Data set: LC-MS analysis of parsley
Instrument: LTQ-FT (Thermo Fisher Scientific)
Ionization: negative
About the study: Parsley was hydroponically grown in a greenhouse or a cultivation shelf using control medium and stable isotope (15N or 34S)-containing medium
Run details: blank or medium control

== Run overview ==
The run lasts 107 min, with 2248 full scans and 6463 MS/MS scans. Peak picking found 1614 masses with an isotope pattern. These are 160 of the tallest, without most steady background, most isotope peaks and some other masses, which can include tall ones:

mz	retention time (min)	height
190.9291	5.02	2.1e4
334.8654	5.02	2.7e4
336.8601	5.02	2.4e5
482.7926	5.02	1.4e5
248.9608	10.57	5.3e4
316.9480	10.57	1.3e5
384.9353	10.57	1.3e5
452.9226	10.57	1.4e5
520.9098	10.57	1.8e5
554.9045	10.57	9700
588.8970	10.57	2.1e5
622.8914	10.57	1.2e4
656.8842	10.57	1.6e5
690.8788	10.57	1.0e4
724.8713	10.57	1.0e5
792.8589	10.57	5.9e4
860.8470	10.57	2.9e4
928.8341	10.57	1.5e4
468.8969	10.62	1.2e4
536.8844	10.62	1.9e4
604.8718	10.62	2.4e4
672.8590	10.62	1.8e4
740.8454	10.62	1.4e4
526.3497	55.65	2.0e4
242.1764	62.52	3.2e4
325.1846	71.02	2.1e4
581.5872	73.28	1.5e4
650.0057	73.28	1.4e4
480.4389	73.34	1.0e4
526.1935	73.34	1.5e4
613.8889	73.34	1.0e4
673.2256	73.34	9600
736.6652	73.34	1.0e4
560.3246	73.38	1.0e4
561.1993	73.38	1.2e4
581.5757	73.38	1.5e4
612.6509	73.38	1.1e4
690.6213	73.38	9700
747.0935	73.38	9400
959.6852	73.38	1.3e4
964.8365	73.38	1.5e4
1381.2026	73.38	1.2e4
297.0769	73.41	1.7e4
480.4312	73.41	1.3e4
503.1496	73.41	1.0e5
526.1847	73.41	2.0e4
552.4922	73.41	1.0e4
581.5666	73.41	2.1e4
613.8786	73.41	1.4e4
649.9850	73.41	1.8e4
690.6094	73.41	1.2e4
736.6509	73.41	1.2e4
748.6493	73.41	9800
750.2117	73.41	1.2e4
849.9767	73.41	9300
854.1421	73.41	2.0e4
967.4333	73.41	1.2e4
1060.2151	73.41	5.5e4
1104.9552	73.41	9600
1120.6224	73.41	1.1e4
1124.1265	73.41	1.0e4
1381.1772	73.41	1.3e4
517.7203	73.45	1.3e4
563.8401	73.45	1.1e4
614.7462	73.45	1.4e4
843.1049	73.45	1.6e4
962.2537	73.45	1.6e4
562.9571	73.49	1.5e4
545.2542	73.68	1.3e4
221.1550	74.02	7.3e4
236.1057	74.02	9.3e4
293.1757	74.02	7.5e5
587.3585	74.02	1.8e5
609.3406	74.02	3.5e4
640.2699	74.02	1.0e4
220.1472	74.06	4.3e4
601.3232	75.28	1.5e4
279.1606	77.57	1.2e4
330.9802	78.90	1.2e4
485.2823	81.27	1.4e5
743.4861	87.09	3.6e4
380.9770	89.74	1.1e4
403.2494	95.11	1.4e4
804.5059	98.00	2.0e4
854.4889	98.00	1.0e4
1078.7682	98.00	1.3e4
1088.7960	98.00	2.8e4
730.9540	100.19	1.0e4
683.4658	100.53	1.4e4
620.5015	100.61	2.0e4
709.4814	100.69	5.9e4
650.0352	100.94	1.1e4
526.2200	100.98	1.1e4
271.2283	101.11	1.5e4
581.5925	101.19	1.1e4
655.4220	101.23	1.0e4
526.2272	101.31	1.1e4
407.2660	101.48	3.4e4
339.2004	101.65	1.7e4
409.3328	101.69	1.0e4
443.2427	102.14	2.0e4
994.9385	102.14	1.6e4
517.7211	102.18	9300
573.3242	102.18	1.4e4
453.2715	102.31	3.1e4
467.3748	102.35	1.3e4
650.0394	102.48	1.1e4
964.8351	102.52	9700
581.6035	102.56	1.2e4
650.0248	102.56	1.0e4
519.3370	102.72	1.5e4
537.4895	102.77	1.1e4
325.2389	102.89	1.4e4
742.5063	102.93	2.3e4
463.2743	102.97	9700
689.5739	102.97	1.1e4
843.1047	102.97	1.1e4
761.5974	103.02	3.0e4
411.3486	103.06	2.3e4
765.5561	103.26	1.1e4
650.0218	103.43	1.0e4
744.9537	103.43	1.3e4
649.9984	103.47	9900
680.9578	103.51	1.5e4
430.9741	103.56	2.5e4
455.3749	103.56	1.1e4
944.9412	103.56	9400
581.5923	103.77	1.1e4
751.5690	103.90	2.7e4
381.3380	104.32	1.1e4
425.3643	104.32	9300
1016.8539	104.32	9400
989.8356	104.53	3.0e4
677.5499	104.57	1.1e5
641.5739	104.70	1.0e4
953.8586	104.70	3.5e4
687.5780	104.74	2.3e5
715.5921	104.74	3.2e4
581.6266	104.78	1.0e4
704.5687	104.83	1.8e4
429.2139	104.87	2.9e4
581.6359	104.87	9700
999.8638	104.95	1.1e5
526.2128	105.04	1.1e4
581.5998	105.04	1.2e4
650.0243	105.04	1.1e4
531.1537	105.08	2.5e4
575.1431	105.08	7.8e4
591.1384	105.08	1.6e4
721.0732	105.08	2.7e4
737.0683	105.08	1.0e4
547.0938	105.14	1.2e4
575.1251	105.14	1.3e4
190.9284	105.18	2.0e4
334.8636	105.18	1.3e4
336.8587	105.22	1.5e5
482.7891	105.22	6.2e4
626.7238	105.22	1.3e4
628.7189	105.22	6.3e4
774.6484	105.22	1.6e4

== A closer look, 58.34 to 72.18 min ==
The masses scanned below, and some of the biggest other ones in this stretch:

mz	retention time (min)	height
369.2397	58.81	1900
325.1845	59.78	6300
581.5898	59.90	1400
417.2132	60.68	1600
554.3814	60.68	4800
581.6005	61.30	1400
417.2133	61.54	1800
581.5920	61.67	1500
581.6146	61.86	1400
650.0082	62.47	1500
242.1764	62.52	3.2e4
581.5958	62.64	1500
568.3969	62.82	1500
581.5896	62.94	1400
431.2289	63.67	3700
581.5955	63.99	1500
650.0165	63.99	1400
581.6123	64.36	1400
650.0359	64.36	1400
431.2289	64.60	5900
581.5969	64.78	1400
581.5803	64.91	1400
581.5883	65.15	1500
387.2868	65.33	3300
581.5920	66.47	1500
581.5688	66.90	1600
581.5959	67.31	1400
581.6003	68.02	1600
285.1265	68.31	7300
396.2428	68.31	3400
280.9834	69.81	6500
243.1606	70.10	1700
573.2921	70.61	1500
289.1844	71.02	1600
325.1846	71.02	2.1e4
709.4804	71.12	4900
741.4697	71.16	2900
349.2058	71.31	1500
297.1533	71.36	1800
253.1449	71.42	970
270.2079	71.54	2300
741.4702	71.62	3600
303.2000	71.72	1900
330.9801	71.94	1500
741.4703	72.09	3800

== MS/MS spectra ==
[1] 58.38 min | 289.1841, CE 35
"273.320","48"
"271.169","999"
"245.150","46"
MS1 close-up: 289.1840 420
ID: Best ion formula, uncertain: C15H29O3S-. A better scan would help confirm this. Much of the strong signal is not assigned to this ion.

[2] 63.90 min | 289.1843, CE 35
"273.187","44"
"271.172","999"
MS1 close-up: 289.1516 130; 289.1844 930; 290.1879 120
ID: Best ion formula, uncertain: C15H29O3S-. A better scan would help confirm this.

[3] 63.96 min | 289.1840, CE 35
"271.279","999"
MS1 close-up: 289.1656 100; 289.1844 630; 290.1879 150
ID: Best ion formula, uncertain: C15H29O3S-. A better scan would help confirm this. Much of the strong signal is not assigned to this ion.

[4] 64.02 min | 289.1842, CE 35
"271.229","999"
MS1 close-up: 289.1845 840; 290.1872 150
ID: Best ion formula, uncertain: C15H29O3S-. A better scan would help confirm this. Much of the strong signal is not assigned to this ion.

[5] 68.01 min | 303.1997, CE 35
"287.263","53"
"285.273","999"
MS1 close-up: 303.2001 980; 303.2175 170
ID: Best ion formula, uncertain: C16H31O3S-. A better scan would help confirm this. Much of the strong signal is not assigned to this ion.

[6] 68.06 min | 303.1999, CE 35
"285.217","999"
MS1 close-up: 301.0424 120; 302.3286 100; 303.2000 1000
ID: Best ion formula, uncertain: C16H31O3S-. A better scan would help confirm this. Much of the strong signal is not assigned to this ion.

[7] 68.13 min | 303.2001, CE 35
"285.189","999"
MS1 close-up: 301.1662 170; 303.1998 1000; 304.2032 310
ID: Best ion formula, uncertain: C16H31O3S-.
Peaks:
  285.189: C16H29O2S- (H2O lost)

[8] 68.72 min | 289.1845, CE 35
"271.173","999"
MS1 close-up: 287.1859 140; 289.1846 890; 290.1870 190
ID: Best ion formula, uncertain: C15H29O3S-.
Peaks:
  271.173: C15H27O2S- (H2O lost)

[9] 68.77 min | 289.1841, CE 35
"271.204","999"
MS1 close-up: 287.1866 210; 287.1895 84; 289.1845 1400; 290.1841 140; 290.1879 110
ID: Best ion formula, uncertain: C15H29O3S-. A better scan would help confirm this. Much of the strong signal is not assigned to this ion.

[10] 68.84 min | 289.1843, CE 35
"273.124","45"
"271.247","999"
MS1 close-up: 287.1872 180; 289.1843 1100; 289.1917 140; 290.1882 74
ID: Best ion formula, uncertain: C15H29O3S-. A better scan would help confirm this. Much of the strong signal is not assigned to this ion.

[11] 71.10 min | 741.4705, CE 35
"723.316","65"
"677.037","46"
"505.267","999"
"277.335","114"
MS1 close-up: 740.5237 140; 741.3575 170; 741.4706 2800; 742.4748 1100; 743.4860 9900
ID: Candidate ion formulas, none certain: C42H65N2O9-, score 0.09. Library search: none.

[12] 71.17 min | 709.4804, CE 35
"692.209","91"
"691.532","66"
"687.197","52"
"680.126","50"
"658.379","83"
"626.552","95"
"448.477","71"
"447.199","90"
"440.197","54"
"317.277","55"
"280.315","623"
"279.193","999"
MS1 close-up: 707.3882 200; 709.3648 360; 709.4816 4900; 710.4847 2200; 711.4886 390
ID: Candidate ion formulas, none certain: C42H65N2O7-, score 0.16. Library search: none.

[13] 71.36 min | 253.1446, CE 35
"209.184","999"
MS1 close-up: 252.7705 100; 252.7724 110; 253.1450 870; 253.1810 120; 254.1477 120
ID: Composition C14H21O4-; not identified further. A better scan would help confirm this. Much of the strong signal is not assigned to this ion.

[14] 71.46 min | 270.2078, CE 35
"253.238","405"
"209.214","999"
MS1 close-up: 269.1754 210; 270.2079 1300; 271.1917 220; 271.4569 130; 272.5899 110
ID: Best ion formula, uncertain: C15H28NO3-.
Possible structures for C15H29NO3 [M-H]- (probability):
  6-(nonanoylamino)hexanoic acid, CCCCCCCCC(=O)NCCCCCC(=O)O 0.18
  N-Dodecanoyl-N-methylglycine, CCCCCCCCCCCC(=O)N(C)CC(=O)O 0.07
  none of these 0.75

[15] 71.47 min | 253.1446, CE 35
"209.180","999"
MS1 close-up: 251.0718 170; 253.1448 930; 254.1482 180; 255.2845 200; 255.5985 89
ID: Composition C14H21O4-; not identified further. A better scan would help confirm this. Much of the strong signal is not assigned to this ion.

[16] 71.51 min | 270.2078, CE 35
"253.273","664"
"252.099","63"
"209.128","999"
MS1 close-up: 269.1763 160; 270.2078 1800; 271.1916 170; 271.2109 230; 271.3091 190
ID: Best ion formula, uncertain: C15H28NO3-. A better scan would help confirm this. Much of the strong signal is not assigned to this ion.

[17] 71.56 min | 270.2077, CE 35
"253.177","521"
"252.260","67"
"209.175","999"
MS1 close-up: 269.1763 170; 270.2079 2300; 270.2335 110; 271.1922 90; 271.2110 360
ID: Best ion formula, uncertain: C15H28NO3-. Much of the strong signal is not assigned to this ion.

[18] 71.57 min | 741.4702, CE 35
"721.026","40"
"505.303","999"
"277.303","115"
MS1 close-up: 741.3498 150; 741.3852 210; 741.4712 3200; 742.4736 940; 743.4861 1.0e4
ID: Candidate ion formulas, none certain: C42H65N2O9-, score 0.15. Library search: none.

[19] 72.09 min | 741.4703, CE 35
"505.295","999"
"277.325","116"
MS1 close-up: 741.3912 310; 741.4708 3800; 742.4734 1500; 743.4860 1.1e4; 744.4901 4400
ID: Candidate ion formulas, none certain: C42H65N2O9-, score 0.12. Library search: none.

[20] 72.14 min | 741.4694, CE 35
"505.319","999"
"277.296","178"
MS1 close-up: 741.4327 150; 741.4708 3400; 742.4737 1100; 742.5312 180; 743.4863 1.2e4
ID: Candidate ion formulas, none certain: C40H70O10P-, score 0.30; C42H65N2O9-, score 0.15. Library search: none.

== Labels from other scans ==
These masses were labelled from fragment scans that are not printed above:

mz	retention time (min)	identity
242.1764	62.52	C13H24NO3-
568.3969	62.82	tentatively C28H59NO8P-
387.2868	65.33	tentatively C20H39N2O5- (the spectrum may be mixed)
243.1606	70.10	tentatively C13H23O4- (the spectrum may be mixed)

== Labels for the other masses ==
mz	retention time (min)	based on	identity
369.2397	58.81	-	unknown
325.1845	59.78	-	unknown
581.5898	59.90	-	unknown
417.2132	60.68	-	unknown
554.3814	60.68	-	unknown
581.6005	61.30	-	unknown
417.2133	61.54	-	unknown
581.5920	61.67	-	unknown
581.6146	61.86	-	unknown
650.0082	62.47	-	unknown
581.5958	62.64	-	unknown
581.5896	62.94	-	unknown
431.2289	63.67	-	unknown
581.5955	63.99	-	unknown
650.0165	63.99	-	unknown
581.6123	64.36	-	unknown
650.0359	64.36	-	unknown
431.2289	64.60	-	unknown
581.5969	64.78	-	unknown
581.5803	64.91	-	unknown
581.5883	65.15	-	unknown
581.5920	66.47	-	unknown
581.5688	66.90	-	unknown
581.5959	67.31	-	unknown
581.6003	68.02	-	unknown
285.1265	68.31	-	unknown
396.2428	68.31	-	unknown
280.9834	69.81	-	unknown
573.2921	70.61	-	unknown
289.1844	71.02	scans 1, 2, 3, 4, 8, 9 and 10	tentatively C15H29O3S- (the spectrum may be mixed)
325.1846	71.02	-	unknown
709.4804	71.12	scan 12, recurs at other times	unknown (perhaps background, or a peak's tail)
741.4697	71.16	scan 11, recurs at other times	unknown (perhaps background, or a peak's tail)
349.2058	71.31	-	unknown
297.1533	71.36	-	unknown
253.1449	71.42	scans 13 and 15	probably C14H21O4- (the spectrum may be mixed)
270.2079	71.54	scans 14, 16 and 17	tentatively C15H28NO3-
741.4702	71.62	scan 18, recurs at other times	unknown (perhaps background, or a peak's tail)
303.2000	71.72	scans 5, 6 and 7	tentatively C16H31O3S- (the spectrum may be mixed)
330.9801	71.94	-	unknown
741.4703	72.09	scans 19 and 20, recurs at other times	unknown (perhaps background, or a peak's tail)